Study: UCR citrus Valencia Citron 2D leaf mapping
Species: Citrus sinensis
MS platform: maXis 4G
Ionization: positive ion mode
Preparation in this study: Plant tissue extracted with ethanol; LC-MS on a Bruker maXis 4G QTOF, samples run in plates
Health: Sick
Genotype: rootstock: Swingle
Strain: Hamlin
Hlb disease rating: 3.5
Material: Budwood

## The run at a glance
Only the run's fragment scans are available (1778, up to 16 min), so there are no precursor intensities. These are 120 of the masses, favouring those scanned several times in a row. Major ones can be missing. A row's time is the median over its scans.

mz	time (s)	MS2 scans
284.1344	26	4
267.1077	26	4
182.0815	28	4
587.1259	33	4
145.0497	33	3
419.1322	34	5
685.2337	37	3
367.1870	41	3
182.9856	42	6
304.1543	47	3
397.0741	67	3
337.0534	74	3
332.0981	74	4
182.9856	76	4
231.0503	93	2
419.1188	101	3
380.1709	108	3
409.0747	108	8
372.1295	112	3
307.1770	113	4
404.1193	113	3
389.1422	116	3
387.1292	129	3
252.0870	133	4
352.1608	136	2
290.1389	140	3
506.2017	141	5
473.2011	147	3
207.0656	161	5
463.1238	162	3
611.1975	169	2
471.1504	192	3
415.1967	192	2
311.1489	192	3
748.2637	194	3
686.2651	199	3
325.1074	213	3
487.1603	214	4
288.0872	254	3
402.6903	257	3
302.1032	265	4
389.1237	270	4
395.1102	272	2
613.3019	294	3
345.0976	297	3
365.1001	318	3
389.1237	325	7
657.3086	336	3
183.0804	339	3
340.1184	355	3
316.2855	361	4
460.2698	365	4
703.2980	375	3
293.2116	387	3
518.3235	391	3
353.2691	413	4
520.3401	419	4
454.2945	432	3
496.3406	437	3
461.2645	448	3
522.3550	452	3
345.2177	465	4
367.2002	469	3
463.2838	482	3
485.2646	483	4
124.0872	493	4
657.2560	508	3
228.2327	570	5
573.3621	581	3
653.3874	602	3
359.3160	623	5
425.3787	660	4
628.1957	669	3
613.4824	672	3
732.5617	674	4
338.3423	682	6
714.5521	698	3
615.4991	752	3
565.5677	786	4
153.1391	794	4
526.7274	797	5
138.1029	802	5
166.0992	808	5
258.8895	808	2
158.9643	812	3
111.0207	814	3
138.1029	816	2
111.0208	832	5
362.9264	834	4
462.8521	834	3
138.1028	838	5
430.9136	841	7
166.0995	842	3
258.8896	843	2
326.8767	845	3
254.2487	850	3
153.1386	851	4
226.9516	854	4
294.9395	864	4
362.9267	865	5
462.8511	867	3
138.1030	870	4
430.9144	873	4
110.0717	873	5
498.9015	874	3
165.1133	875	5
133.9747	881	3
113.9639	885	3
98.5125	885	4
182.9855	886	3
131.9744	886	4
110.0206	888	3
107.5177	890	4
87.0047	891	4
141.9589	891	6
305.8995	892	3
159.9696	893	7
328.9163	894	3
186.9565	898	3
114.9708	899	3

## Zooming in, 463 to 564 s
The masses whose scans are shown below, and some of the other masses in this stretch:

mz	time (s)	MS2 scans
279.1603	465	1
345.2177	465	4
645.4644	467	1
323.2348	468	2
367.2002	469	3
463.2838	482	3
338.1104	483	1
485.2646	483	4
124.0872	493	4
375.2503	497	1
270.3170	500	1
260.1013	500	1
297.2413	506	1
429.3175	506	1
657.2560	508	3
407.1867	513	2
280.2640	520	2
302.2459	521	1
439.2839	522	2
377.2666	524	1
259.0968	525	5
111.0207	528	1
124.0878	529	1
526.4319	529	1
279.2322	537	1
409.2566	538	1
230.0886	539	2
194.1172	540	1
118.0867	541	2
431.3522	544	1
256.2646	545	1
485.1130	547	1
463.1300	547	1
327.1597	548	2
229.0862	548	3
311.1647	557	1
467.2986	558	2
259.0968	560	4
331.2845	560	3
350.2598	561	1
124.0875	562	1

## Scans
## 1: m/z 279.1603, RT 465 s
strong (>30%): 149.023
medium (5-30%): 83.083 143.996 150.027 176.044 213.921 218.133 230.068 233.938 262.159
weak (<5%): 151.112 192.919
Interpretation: Likely formula C16H22O4 ([M+H]+, ion C16H23O4+). Class: Benzene and substituted derivatives.
Peak formulas, by exact mass: 151.112: C10H15O+ (C6H8O3 lost); 149.023: C8H5O3+ (C8H18O lost)
Candidates for C16H22O4 [M+H]+, with the chance of each: Dibutyl phthalate, CCCCOC(=O)c1ccccc1C(=O)OCCCC, p=0.16; Diisobutyl phthalate, CC(C)COC(=O)c1ccccc1C(=O)OCC(C)C, p=0.03; Octyl hydrogen phthalate, CCCCCCCCOC(=O)c1ccccc1C(=O)O, p=0.03; none of these, p=0.78

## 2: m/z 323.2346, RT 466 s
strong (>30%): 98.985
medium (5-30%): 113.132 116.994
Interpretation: [M+H]+ of C16H35O4P; best candidate, uncertain: Bis(2-ethylhexyl) phosphate, CCCCC(CC)COP(=O)(O)OCC(CC)CCCC. Class: Organic phosphoric acids and derivatives.
Peak formulas, by exact mass: 113.132: C8H17+; 98.985: H4O4P+
Candidates for C16H35O4P [M+H]+, with the chance of each: Bis(2-ethylhexyl) phosphate, CCCCC(CC)COP(=O)(O)OCC(CC)CCCC, p=0.62; none of these, p=0.38

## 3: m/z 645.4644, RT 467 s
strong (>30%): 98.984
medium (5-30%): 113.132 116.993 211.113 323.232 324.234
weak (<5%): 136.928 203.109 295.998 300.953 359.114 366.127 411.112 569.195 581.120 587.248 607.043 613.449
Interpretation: Comes out with scan 2, and together they fit one molecule, C16H35O4P, as [M+H]+ there and [2M+H]+ here. So this ion is probably C32H71O8P2+.
Peak formulas, by exact mass: 323.232: C16H36O4P+; 211.113: C15H15O+; 113.132: C8H17+; 98.984: H4O4P+
Candidates for C16H35O4P [2M+H]+, with the chance of each: Bis(2-ethylhexyl) phosphate, CCCCC(CC)COP(=O)(O)OCC(CC)CCCC, p=0.25; bis(6-methylheptyl) hydrogen phosphate, CC(C)CCCCCOP(=O)(O)OCCCCCC(C)C, p=0.04; none of these, p=0.71

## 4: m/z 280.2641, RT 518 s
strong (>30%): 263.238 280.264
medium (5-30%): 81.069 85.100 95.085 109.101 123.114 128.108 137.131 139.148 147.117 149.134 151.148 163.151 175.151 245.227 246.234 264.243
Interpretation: Tentatively the lipid FA 18:2 amide (C18H33NO, [M+H]+).
Peak formulas, by exact mass: 280.264: C18H34NO+ (precursor); 263.238: C18H31O+ (NH3 lost); 245.227: C18H29+ (H2O + NH3 lost); 151.148: C11H19+ (C7H15NO lost); 149.134: C11H17+ (C7H17NO lost); 147.117: C11H15+; 139.148: C10H19+ (C8H15NO lost); 137.131: C10H17+ (C8H17NO lost); 128.108: C7H14NO+ (C11H20 lost); 109.101: C8H13+ (C10H21NO lost); 95.085: C7H11+ (C11H23NO lost); 85.100: C6H13+ (C12H21NO lost); 81.069: C6H9+ (C12H25NO lost)

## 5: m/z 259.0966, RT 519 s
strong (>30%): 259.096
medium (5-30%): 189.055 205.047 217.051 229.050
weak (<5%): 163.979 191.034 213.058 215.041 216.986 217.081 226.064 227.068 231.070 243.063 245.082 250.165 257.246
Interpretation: Likely formula C15H14O4 ([M+H]+, ion C15H15O4+).
Peak formulas, by exact mass: 259.096: C15H15O4+ (precursor); 245.082: C14H13O4+ (CH2 lost); 243.063: C14H11O4+ (CH4 lost); 229.050: C13H9O4+ (C2H6 lost); 217.051: C12H9O4+ (C3H6 lost); 191.034: C10H7O4+ (C5H8 lost); 189.055: C11H9O3+ (C4H6O lost)

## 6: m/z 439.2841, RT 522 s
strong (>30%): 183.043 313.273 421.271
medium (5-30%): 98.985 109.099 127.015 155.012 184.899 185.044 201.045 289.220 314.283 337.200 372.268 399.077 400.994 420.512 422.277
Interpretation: Tentatively CCCCCCCCCCCCCCCC(=O)OCC(O)COP(=O)(O)OCC or a related isomer (C21H43O7P, [M+H]+). Class: Glycerophospholipids.
Peak formulas, by exact mass: 421.271: C21H42O6P+ (H2O lost); 313.273: C19H37O3+ (C2H7O4P lost); 127.015: C2H8O4P+; 98.985: H4O4P+

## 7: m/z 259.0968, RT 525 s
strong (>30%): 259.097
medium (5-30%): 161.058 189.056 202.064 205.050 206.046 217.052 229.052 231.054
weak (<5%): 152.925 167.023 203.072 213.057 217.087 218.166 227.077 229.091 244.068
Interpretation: Likely formula C15H14O4 ([M+H]+, ion C15H15O4+).

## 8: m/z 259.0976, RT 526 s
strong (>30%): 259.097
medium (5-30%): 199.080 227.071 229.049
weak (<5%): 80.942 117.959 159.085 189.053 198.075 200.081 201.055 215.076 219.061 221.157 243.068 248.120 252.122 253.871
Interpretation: Likely formula C15H14O4 ([M+H]+, ion C15H15O4+).

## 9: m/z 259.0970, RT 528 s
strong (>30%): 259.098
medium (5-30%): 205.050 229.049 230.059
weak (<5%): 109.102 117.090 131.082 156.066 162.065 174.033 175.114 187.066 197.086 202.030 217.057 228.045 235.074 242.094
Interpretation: Tentative composition C15H15O4+.

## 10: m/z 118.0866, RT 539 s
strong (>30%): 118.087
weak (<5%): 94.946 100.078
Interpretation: Tentative composition C5H12NO2+. A better scan would help confirm this.

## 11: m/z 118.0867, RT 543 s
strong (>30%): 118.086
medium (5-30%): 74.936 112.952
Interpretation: Tentative composition C5H12NO2+.

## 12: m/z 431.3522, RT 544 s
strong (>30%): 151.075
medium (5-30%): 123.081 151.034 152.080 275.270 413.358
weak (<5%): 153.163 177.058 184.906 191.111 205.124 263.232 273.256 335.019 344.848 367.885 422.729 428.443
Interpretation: Tentative composition C28H47O3+.
Peak formulas, by exact mass: 151.075: C9H11O2+; 123.081: C8H11O+

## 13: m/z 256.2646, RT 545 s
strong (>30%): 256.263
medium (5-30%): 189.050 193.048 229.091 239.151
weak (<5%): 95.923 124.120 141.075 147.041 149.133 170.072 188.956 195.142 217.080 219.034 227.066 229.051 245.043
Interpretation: Tentative composition C16H34NO+. A better scan would help confirm this.

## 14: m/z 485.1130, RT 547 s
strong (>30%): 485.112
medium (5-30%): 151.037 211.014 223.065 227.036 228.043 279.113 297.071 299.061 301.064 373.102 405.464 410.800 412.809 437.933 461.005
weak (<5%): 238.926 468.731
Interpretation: Reads as siloxane background ion.

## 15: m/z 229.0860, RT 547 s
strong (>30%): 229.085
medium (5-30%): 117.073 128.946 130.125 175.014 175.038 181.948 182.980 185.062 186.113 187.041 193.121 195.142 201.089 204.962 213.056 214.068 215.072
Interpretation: Tentative composition C14H13O3+.

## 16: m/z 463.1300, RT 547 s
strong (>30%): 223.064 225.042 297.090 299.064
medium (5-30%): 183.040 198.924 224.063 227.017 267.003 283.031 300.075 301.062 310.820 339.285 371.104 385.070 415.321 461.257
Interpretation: Reads as siloxane background ion.

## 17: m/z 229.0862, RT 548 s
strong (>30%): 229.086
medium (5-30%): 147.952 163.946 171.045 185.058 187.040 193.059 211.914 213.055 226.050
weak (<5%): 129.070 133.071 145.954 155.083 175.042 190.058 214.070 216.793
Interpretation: Ion formula C14H13O3+; adduct and structure open.

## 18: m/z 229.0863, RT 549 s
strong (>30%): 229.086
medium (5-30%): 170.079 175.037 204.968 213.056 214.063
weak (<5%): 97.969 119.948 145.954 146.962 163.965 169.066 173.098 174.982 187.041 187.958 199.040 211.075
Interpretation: Likely formula C14H12O3 ([M+H]+, ion C14H13O3+).

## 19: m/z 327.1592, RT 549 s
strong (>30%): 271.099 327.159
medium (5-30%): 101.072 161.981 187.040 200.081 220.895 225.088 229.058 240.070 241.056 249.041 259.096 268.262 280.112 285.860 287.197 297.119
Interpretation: Tentative composition C20H23O4+.

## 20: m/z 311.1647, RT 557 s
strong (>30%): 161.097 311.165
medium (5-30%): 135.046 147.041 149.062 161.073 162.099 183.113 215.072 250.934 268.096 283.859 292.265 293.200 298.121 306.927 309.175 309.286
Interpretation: [M+H]+ of C20H22O3; best candidate, uncertain: Avobenzone, COc1ccc(C(=O)CC(=O)c2ccc(C(C)(C)C)cc2)cc1.

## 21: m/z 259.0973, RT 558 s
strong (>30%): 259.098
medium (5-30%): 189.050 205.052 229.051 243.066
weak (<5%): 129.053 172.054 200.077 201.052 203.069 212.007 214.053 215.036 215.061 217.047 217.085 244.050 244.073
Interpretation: Tentative composition C15H15O4+.

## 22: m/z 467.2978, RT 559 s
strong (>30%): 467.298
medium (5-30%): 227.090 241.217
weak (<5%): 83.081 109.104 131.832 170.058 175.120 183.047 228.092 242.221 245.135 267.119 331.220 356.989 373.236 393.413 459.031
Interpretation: Tentative composition C24H44NaO7+. This ion alone may not settle the call.
Peak formulas, by exact mass: 467.298: C24H44NaO7+ (precursor); 267.119: C12H20NaO5+; 245.135: C10H22NaO5+; 241.217: C15H29O2+

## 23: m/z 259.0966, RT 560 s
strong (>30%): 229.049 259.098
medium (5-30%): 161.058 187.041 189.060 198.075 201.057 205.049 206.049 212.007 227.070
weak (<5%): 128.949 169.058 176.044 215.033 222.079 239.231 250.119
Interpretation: Likely formula C15H14O4 ([M+H]+, ion C15H15O4+).

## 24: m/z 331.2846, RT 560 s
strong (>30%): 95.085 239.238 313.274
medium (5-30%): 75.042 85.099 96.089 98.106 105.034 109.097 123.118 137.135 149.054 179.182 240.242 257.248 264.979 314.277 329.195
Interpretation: Tentatively the lipid MG 16:0 (C19H38O4, [M+H]+).
Peak formulas, by exact mass: 313.274: C19H37O3+ (H2O lost); 257.248: C16H33O2+ (C3H6O2 lost); 239.238: C16H31O+ (C3H8O3 lost); 95.085: C7H11+

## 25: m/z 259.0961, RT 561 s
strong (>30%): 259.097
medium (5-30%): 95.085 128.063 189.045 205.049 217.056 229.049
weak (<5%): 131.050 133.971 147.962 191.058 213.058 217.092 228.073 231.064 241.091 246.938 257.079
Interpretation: Tentative composition C15H15O4+.
Peak formulas, by exact mass: 259.097: C15H15O4+ (precursor); 231.064: C13H11O4+ (C2H4 lost); 229.049: C13H9O4+ (C2H6 lost); 205.049: C11H9O4+ (C4H6 lost); 131.050: C9H7O+ (C6H8O3 lost); 95.085: C7H11+ (C8H4O4 lost)
Candidates for C15H14O4 [M+H]+, with the chance of each: 5-Methoxyseselin, COc1cc2c(c3oc(=O)ccc13)C=CC(C)(C)O2, p=0.09; Xanthoxyletin, COc1c2c(cc3oc(=O)ccc13)OC(C)(C)C=C2, p=0.05; Alloxanthoxyletin, COc1cc2oc(=O)ccc2c2c1C=CC(C)(C)O2, p=0.04; none of these, p=0.82

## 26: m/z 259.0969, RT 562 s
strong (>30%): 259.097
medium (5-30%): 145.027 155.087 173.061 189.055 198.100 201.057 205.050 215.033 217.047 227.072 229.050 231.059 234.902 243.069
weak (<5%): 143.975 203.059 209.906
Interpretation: Tentative composition C15H15O4+.

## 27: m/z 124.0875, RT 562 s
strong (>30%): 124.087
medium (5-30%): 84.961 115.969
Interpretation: Ion formula C6H10N3+; adduct and structure open. A better scan would help confirm this.

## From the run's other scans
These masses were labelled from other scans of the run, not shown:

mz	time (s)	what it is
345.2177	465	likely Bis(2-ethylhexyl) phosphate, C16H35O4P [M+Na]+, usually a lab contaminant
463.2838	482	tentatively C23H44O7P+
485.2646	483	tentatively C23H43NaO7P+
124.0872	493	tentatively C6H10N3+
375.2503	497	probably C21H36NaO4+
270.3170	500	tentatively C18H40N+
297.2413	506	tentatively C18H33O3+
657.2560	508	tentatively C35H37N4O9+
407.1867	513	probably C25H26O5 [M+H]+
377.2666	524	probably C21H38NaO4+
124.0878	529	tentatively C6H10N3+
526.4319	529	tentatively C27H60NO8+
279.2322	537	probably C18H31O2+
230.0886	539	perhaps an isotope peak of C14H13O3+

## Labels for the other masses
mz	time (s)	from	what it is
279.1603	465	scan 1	probably C16H22O4 [M+H]+
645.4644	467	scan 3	C32H71O8P2+
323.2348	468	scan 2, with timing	probably [M+H]+ of the molecule that gives 345.2177 (likely Bis(2-ethylhexyl) phosphate), usually a lab contaminant
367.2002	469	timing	probably [M+2Na-H]+ of the molecule that gives 345.2177 (likely Bis(2-ethylhexyl) phosphate), usually a lab contaminant
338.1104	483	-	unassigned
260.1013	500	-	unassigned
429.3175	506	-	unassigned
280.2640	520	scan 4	tentatively FA 18:2 amide, C18H33NO [M+H]+
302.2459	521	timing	probably [M+Na]+ of the molecule that gives 280.2640 (tentatively FA 18:2 amide)
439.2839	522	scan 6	tentatively CCCCCCCCCCCCCCCC(=O)OCC(O)COP(=O)(O)OCC or an isomer, C21H43O7P [M+H]+
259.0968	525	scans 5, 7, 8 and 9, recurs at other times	probably C15H14O4 [M+H]+ (perhaps background, or a peak's tail)
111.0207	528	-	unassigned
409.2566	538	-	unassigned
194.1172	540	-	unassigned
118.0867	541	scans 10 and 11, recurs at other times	tentatively C5H12NO2+ (perhaps background, or a peak's tail)
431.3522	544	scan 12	tentatively C28H47O3+
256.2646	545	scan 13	tentatively C16H34NO+
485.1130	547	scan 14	probably a siloxane background ion
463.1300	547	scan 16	probably a siloxane background ion
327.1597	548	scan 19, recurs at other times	tentatively C20H23O4+ (perhaps background, or a peak's tail)
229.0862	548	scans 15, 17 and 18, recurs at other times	probably C14H12O3 [M+H]+ (perhaps background, or a peak's tail)
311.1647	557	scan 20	tentatively Avobenzone, C20H22O3 [M+H]+
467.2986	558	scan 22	tentatively C24H44NaO7+
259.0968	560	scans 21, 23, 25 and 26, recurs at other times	probably C15H14O4 [M+H]+ (perhaps background, or a peak's tail)
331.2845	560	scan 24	tentatively MG 16:0, C19H38O4 [M+H]+
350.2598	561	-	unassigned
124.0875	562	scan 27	probably C6H10N3+

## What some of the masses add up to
- At 465 s, 3 masses probably come from one molecule, likely Bis(2-ethylhexyl) phosphate (C16H35O4P), usually a lab contaminant: 345.2177 [M+Na]+, 323.2348 [M+H]+ and 367.2002 [M+2Na-H]+.
- At 520 s, 2 masses probably come from one molecule, tentatively FA 18:2 amide (C18H33NO): 280.2640 [M+H]+ and 302.2459 [M+Na]+.